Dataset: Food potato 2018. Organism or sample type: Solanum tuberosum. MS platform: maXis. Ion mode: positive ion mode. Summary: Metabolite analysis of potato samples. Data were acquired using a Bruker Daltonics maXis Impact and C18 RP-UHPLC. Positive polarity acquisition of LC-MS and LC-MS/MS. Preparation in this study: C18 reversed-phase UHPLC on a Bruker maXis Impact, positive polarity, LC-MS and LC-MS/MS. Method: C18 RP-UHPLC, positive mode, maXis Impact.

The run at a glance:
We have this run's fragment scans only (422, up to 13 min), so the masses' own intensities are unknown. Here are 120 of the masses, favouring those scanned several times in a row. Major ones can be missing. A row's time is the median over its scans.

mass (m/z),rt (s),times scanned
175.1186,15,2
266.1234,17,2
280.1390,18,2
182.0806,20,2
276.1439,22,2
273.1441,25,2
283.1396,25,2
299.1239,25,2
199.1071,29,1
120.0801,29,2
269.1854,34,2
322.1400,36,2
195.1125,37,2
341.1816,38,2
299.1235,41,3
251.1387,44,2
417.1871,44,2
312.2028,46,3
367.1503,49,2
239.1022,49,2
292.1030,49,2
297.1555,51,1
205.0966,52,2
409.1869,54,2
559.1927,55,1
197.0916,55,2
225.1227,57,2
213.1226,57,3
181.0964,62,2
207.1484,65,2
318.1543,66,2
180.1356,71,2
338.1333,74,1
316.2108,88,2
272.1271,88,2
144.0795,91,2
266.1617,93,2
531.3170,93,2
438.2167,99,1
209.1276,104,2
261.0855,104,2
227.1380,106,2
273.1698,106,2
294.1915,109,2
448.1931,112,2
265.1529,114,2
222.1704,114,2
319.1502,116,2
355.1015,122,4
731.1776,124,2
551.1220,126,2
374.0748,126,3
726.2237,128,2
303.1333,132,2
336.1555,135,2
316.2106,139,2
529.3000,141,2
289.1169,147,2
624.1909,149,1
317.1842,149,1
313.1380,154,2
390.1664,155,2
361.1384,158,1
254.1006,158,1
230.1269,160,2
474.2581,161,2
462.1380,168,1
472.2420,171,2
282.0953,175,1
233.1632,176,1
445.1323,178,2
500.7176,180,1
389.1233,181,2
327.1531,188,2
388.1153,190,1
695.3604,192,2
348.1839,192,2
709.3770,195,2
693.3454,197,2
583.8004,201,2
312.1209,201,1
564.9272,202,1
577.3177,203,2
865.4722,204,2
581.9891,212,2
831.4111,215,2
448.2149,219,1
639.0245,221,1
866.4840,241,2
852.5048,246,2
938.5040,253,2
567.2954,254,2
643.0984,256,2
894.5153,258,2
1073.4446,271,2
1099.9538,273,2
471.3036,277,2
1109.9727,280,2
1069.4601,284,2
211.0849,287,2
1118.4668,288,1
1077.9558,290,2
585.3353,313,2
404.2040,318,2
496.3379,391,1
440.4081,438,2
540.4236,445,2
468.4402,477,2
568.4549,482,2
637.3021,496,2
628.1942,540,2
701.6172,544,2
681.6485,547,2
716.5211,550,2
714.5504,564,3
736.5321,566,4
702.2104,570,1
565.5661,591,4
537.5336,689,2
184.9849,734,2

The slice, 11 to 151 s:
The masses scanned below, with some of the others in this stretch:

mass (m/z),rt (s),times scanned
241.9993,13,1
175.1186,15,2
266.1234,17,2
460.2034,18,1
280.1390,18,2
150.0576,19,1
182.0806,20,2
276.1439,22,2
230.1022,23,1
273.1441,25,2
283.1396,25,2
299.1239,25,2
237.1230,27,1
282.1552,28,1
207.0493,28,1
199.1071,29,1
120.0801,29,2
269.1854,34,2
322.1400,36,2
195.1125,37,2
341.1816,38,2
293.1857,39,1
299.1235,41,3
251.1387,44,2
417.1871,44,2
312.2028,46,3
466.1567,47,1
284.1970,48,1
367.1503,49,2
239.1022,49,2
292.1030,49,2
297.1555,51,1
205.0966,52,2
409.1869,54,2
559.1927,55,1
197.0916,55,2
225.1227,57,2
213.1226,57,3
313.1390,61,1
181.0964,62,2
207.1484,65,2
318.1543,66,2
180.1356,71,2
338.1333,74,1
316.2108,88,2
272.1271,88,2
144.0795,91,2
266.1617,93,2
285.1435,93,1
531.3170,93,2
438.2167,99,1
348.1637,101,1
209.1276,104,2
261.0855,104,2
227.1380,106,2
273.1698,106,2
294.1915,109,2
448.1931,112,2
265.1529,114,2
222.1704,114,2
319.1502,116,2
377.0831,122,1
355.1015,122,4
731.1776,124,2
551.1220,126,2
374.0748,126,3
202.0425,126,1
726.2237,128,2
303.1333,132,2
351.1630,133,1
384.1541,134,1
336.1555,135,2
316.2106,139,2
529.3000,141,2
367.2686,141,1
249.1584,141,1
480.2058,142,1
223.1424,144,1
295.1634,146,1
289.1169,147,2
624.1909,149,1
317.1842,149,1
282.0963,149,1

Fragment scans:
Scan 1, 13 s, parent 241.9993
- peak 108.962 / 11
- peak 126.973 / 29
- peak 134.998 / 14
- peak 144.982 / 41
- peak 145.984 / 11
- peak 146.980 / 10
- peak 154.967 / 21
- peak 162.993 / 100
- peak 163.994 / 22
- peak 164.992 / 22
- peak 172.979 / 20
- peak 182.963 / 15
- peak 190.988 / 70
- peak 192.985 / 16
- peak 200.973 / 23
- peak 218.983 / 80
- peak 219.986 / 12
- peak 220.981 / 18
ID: Likely inorganic or metal-containing ion. (p = 0.80)

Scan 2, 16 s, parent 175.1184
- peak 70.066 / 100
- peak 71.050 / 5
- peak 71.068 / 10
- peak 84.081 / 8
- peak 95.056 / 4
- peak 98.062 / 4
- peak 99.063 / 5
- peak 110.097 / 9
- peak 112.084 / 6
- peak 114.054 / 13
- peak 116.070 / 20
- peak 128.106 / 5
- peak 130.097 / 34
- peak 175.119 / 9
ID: Mass differences fit CH3NO to 130.097. Likely Arginine, NC(N)=NCCCC(N)C(=O)O (C6H14N4O2, [M+H]+). (p = 0.83). Likely class: Carboxylic acids and derivatives.
Possible structures for C6H14N4O2 [M+H]+ (probability):
Arginine, NC(N)=NCCCC(N)C(=O)O, p=0.83
something else, p=0.17

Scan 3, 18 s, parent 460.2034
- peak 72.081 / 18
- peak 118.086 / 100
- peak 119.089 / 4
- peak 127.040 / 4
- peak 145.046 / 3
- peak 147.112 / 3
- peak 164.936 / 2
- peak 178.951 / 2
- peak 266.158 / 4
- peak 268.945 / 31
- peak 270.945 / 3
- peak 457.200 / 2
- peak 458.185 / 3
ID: By mass alone: 118.086 C5H12NO2+, 72.081 C4H10N+. No confident formula. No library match.

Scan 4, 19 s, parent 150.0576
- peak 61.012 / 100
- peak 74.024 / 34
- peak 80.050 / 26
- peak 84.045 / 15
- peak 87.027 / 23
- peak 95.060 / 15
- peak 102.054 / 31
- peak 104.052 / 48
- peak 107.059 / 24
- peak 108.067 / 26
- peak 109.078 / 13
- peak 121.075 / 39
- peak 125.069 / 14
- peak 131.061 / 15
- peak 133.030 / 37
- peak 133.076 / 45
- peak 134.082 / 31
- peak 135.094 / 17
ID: Mass differences fit NH3 to 133.030, CH2O2 to 104.052, CH4S to 102.054. Likely Methionine, CSCCC(N)C(=O)O (C5H11NO2S, [M+H]+). (p = 0.75).
Possible structures for C5H11NO2S [M+H]+ (probability):
Methionine, CSCCC(N)C(=O)O, p=0.75
something else, p=0.25

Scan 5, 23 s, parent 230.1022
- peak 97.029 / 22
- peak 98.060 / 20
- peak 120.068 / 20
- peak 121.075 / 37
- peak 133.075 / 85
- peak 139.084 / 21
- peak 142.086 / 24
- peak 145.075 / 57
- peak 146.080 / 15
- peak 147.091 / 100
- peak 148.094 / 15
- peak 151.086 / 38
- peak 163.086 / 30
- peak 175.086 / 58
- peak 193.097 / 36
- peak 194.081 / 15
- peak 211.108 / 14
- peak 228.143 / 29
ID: Mass differences fit 2 H2O to 194.081, C5H8O4 to 98.060. No confident formula. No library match.

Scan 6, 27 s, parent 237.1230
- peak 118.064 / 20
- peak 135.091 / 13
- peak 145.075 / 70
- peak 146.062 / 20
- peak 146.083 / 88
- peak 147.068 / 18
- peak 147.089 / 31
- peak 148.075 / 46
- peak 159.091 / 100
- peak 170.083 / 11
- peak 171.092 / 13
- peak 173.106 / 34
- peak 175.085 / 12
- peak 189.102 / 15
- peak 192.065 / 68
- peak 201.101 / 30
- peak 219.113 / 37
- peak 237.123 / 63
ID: Mass differences fit H2O to 219.113, 2 H2O to 201.101, C2H7N to 192.065, CH2O2 + H2O to 173.106. Likely formula C12H16N2O3 ([M+H]+, ion C12H17N2O3+). (p = 0.79)

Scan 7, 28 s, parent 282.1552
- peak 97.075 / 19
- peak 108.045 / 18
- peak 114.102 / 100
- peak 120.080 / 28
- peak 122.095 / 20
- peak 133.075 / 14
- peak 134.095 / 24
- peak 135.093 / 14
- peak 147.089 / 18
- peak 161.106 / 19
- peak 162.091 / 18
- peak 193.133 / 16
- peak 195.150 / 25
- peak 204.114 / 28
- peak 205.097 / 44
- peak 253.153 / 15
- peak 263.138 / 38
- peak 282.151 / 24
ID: No confident formula. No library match.

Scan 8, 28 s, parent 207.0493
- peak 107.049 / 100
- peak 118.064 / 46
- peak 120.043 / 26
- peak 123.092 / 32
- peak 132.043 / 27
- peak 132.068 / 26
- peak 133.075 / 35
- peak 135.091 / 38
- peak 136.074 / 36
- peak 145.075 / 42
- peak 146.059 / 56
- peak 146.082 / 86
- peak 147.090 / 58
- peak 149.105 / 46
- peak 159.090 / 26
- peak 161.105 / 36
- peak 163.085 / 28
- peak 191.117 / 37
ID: Ion formula probably C7H11O7+. A better scan would help confirm this. Much of the strong signal is not assigned to this ion.

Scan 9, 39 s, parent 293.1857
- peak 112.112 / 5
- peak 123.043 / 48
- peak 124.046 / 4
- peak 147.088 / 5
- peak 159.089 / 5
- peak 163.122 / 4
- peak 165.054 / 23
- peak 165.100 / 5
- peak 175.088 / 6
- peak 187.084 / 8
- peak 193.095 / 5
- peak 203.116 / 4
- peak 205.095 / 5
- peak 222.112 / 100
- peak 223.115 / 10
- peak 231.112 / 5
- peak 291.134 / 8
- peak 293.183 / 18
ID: By mass alone: 112.112 C7H14N+. Candidate ion formulas, none certain: C16H25N2O3+ 0.39. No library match.

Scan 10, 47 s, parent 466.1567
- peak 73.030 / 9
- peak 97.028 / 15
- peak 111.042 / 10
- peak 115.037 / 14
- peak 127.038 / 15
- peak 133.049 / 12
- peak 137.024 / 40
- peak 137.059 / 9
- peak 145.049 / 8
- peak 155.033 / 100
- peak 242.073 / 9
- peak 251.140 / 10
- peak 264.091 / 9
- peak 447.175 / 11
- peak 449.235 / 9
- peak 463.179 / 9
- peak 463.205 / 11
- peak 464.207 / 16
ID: Likely formula C18H24O13 ([M+NH4]+, ion C18H28NO13+). A better scan would help confirm this. (p = 0.74)

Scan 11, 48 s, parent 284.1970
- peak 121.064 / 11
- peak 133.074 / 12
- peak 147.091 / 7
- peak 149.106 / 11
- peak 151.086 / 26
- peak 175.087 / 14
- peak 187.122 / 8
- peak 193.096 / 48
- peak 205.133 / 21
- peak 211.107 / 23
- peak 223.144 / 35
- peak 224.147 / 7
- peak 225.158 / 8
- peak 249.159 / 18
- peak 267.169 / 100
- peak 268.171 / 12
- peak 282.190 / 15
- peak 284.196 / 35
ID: Mass differences fit NH3 to 267.169, H2O + NH3 to 249.159. Ion formula probably C14H26N3O3+. (p = 0.77)

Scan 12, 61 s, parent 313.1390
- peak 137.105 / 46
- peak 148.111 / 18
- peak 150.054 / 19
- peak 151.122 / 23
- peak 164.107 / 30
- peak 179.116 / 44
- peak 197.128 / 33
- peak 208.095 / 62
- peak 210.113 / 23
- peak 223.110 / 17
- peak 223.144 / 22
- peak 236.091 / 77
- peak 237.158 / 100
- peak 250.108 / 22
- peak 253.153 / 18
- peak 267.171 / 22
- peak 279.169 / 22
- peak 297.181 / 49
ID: Mass differences fit C6H8O6 to 137.105. Ion formula probably C14H21N2O6+. A better scan would help confirm this. (p = 0.75)

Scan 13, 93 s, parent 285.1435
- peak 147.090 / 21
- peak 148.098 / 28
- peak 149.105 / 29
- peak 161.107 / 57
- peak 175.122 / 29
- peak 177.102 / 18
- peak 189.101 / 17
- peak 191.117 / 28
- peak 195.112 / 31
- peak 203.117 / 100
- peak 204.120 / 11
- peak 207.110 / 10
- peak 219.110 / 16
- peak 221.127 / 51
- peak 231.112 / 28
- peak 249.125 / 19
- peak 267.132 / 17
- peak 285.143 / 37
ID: Mass differences fit H2O to 267.132, 3 H2O to 231.112, CH2O2 + H2O to 221.127. Likely formula C13H20N2O5 ([M+H]+, ion C13H21N2O5+). A better scan would help confirm this. (p = 0.86)

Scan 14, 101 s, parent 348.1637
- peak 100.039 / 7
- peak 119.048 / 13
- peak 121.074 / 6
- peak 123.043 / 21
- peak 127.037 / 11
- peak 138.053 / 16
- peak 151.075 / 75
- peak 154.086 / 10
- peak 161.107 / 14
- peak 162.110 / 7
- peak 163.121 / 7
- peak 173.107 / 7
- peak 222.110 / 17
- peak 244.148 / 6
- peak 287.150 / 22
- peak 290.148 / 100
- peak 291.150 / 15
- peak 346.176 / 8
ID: Likely formula C15H22O8 ([M+NH4]+, ion C15H26NO8+). A better scan would help confirm this. (p = 0.91)

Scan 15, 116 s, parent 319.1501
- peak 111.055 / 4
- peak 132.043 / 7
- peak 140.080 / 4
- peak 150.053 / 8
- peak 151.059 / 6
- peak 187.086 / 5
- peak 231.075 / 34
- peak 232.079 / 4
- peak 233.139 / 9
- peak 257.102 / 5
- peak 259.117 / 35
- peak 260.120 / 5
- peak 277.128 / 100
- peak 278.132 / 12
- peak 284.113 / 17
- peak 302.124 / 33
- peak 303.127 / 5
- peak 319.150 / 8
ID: Mass differences fit NH3 to 302.124, H2O + NH3 to 284.113. Ion formula probably C14H19N6O3+. A better scan would help confirm this. (p = 0.75)

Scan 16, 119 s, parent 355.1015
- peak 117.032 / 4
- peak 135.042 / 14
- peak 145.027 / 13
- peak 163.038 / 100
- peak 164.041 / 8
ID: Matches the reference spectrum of Chlorogenic Acid. Formula C16H18O9, ion [M+H]+, structure O=C(C=Cc1ccc(O)c(O)c1)OC1CC(O)(C(=O)O)CC(O)C1O. Alternative with the same formula: Cryptochlorogenic acid (O=C(C=Cc1ccc(O)c(O)c1)OC1C(O)CC(O)(C(=O)O)CC1O).

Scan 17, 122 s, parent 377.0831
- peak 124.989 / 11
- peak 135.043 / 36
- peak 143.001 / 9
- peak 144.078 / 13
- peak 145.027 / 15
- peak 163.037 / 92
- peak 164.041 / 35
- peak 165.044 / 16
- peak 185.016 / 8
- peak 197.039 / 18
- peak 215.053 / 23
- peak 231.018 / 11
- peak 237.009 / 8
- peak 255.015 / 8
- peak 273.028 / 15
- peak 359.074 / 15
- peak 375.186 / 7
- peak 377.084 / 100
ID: Elutes with scan 16, and together they fit one molecule, C16H18O9, as [M+H]+ there and [M+Na]+ here. Mass differences fit H2O to 359.074. [M+Na]+ of C16H18O9; best candidate, uncertain: Chlorogenic Acid, O=C(C=Cc1ccc(O)c(O)c1)OC1CC(O)(C(=O)O)CC(O)C1O. (p = 0.54).
Possible structures for C16H18O9 [M+Na]+ (probability):
Chlorogenic Acid, O=C(C=Cc1ccc(O)c(O)c1)OC1CC(O)(C(=O)O)CC(O)C1O, p=0.54
Cryptochlorogenic acid, O=C(C=Cc1ccc(O)c(O)c1)OC1C(O)CC(O)(C(=O)O)CC1O, p=0.13
1-Caffeoylquinic acid, O=C(C=Cc1ccc(O)c(O)c1)OC1(C(=O)O)CC(O)C(O)C(O)C1, p=0.05
something else, p=0.28

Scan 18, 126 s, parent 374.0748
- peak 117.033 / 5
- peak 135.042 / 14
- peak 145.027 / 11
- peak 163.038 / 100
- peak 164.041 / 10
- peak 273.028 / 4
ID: No confident formula. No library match.

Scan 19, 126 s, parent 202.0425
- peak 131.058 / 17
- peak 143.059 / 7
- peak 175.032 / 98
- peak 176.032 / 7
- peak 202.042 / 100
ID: Mass differences fit HCN to 175.032. Likely Thiabendazole, c1ccc2[nH]c(-c3cscn3)nc2c1 (C10H7N3S, [M+H]+). (p = 0.81).
Possible structures (probability):
Thiabendazole, c1ccc2[nH]c(-c3cscn3)nc2c1 as [M+H]+, p=0.81
4-(3H-benzimidazol-1-ium-1-yl)-1,3-thiazole, c1ccc2c(c1)[nH]c[n+]2-c1cscn1 as [M+H]+, p=0.07
something else, p=0.12

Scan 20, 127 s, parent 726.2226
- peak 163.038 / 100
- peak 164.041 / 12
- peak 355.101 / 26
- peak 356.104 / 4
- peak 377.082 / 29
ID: Tentatively Chlorogenic Acid, O=C(C=Cc1ccc(O)c(O)c1)OC1CC(O)(C(=O)O)CC(O)C1O or a related isomer (C16H18O9, [2M+NH4]+). This ion alone may not settle the call. (p = 0.66)

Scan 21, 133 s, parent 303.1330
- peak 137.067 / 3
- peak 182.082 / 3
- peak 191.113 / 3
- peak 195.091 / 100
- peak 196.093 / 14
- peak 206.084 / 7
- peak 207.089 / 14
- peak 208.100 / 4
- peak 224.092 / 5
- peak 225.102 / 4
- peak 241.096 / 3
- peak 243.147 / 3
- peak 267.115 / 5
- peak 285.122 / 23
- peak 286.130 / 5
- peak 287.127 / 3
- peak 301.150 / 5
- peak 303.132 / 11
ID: Mass differences fit H2O to 285.122. [M+H]+ of C16H18N2O4; best candidate, uncertain: Aspergillspin B, OCC(O)C(O)CC(O)c1nccc2c1[nH]c1ccccc12. (p = 0.61). Likely class: Harmala alkaloids.
Possible structures for C16H18N2O4 [M+H]+ (probability):
Aspergillspin B, OCC(O)C(O)CC(O)c1nccc2c1[nH]c1ccccc12, p=0.61
something else, p=0.39

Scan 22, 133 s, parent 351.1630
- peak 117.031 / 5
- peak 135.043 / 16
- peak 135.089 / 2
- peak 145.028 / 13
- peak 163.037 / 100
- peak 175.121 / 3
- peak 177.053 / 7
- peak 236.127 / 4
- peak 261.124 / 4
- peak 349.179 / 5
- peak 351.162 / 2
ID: Ion formula probably C16H23N4O5+. (p = 0.51)

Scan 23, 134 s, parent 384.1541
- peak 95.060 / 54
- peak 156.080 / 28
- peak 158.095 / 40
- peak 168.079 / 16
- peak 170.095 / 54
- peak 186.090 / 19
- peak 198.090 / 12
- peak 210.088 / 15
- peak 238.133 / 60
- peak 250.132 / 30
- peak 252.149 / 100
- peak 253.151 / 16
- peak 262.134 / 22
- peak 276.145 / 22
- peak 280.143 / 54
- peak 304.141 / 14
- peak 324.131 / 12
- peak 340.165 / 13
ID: Likely calcium adduct ion: CaC16H28N2O6+. (p = 0.57)

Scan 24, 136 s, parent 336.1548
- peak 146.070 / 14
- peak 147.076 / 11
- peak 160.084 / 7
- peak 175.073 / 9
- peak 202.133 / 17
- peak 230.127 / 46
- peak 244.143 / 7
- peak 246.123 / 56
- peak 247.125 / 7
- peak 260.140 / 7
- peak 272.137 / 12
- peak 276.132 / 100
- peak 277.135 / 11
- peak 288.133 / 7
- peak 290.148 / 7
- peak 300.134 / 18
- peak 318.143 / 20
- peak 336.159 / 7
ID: Mass differences fit H2O to 318.143, 2 H2O to 300.134, C2H4O2 to 276.132, CH2O2 + H2O to 272.137. Candidate ion formulas, none certain: C16H22N3O5+ 0.79. The first would be C16H21N3O5 as [M+H]+. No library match.

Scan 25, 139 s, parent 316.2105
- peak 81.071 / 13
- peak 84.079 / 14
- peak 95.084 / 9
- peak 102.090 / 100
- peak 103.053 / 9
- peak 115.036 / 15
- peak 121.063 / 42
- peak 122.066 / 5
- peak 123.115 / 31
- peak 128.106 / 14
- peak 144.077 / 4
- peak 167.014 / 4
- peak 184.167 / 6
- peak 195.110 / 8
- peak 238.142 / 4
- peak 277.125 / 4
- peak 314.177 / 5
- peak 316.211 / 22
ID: Likely formula C16H29NO5 ([M+H]+, ion C16H30NO5+). A better scan would help confirm this. (p = 0.85).
Possible structures for C16H29NO5 [M+H]+ (probability):
COC(=O)CCC(=O)OCCN1C(C)(C)CC(O)CC1(C)C, p=0.09
CC1(C)CC(OC(=O)CCCC(=O)O)CC(C)(C)N1CCO (in silico), p=0.03
something else, p=0.88

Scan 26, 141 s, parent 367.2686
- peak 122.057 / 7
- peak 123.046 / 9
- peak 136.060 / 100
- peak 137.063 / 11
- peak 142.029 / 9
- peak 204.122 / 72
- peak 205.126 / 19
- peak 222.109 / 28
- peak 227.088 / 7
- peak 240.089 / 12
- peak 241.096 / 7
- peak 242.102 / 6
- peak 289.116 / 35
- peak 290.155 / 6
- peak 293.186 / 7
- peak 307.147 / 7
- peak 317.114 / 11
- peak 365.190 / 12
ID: [M+H]+ of C19H34N4O3; best candidate, uncertain: NCCCNCCCCNCCCNC(=O)CCc1ccc(O)c(O)c1. A better scan would help confirm this. (p = 0.68).
Possible structures for C19H34N4O3 [M+H]+ (probability):
NCCCNCCCCNCCCNC(=O)CCc1ccc(O)c(O)c1, p=0.68
something else, p=0.32

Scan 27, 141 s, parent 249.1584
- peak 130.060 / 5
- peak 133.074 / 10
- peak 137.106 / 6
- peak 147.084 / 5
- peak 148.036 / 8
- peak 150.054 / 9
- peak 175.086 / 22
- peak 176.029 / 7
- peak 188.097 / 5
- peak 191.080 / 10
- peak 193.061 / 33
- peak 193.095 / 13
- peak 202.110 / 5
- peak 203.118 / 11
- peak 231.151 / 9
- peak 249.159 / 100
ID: Mass differences fit C4H8 to 193.095. Ion formula probably C14H21N2O2+. This ion alone may not settle the call. (p = 0.69)

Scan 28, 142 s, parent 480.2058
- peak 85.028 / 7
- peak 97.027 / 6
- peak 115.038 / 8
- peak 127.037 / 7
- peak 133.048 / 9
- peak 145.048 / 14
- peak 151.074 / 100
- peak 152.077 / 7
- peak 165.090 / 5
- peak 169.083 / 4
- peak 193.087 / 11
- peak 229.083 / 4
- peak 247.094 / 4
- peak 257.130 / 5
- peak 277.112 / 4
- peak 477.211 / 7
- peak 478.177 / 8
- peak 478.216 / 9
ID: Ion formula probably C20H34NO12+. (p = 0.53)

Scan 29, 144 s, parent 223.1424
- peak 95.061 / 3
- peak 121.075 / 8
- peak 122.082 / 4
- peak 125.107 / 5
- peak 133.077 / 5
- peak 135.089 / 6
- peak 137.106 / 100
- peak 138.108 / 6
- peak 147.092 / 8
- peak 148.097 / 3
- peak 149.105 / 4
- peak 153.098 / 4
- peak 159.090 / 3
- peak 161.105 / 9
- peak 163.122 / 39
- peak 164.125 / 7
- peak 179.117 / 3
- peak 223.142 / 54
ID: Mass differences fit C2H4O2 to 163.122. Ion formula probably C12H19N2O2+. (p = 0.66)

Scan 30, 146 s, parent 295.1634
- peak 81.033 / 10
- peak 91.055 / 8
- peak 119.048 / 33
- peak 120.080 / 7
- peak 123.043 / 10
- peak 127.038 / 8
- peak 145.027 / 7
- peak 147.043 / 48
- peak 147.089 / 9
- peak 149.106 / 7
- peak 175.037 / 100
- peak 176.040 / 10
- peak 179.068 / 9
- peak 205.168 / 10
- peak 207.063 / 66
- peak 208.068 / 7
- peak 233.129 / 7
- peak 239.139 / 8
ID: Ion formula C15H23N2O4+; adduct and structure open. (p = 0.99)

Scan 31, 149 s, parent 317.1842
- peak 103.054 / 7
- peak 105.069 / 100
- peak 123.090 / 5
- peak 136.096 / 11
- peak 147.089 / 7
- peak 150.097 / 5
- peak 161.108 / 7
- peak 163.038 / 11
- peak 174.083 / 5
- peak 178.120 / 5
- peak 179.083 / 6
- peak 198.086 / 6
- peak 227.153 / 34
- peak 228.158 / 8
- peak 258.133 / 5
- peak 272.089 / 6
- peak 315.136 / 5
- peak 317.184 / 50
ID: Ion formula probably C18H25N2O3+. (p = 0.53)

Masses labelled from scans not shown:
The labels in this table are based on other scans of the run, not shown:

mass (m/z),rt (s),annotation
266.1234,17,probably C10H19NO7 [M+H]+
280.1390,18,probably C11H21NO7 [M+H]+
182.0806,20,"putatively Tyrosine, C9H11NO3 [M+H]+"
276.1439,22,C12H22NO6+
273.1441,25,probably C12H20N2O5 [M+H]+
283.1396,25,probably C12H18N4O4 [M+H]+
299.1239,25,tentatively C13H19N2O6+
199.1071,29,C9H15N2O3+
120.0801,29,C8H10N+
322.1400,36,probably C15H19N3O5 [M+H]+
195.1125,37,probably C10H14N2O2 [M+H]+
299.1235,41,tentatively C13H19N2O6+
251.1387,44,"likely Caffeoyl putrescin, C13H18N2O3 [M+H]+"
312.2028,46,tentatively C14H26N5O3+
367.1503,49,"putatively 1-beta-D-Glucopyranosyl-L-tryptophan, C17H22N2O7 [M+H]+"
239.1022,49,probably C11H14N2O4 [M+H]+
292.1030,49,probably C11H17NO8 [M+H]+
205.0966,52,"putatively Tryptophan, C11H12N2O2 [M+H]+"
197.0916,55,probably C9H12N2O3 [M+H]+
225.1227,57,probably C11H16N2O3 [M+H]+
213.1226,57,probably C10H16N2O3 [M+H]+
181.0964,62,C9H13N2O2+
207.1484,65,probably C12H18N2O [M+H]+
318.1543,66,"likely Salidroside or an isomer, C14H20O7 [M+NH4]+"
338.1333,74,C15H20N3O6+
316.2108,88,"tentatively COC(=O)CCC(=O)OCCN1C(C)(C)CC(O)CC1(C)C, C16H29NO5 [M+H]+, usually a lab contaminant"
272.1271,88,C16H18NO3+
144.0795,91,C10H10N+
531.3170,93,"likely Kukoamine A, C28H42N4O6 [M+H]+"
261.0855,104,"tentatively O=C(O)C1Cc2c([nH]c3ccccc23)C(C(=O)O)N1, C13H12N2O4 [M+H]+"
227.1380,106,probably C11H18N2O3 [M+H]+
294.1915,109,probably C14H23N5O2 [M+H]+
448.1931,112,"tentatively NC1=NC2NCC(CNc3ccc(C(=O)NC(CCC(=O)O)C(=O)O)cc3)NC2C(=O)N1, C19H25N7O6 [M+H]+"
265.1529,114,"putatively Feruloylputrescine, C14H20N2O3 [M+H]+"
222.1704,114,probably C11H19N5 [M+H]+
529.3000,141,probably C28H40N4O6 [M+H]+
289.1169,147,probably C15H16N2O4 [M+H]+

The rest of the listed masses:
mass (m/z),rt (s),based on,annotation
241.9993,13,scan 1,probably an inorganic or metal-containing ion
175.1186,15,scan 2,"likely Arginine, C6H14N4O2 [M+H]+"
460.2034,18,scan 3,unassigned
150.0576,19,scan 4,"likely Methionine, C5H11NO2S [M+H]+"
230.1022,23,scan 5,unassigned
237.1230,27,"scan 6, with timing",probably [M+H-2H2O]+ of the molecule that gives 273.1441 (C12H20N2O5)
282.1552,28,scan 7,unassigned
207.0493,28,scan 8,tentatively C7H11O7+ (the spectrum may be mixed)
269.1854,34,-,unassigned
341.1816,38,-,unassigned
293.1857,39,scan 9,unassigned
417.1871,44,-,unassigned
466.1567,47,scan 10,probably C18H24O13 [M+NH4]+
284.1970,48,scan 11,tentatively C14H26N3O3+
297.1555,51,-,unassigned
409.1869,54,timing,probably [2M+H]+ of the molecule that gives 205.0966 (putatively Tryptophan)
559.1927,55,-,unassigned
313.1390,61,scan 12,tentatively C14H21N2O6+
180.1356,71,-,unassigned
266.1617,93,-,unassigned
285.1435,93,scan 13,probably C13H20N2O5 [M+H]+
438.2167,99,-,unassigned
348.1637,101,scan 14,probably C15H22O8 [M+NH4]+
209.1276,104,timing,probably [M+H-H2O]+ of the molecule that gives 227.1380 (C11H18N2O3)
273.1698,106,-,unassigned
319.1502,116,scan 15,tentatively C14H19N6O3+
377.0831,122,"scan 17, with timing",probably [M+Na]+ of the molecule that gives 355.1015 (putatively Chlorogenic Acid or an isomer)
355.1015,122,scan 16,"putatively Chlorogenic Acid or an isomer, C16H18O9 [M+H]+"
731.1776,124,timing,probably [2M+Na]+ of the molecule that gives 355.1015 (putatively Chlorogenic Acid or an isomer)
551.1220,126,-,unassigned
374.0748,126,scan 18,unassigned
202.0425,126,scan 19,"likely Thiabendazole, C10H7N3S [M+H]+"
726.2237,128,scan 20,"tentatively Chlorogenic Acid or an isomer, C16H18O9 [2M+NH4]+"
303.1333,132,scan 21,"tentatively Aspergillspin B, C16H18N2O4 [M+H]+"
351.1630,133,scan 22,tentatively C16H23N4O5+
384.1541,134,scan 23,probably a calcium adduct ion
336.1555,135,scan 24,unassigned
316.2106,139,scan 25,probably C16H29NO5 [M+H]+
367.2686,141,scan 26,"tentatively NCCCNCCCCNCCCNC(=O)CCc1ccc(O)c(O)c1, C19H34N4O3 [M+H]+"
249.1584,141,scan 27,tentatively C14H21N2O2+
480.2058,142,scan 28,tentatively C20H34NO12+
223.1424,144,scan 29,tentatively C12H19N2O2+
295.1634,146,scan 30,C15H23N2O4+
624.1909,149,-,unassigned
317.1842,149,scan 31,tentatively C18H25N2O3+
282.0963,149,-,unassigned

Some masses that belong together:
- At 25 s, 2 masses probably come from one molecule, C12H20N2O5: 273.1441 [M+H]+ and 237.1230 [M+H-2H2O]+.
- At 52 s, 2 masses probably come from one molecule, putatively Tryptophan (C11H12N2O2): 205.0966 [M+H]+ and 409.1869 [2M+H]+.
- At 106 s, 2 masses probably come from one molecule, C11H18N2O3: 227.1380 [M+H]+ and 209.1276 [M+H-H2O]+.
- At 122 s, 3 masses probably come from one molecule, putatively Chlorogenic Acid or an isomer (C16H18O9): 355.1015 [M+H]+, 377.0831 [M+Na]+ and 731.1776 [2M+Na]+.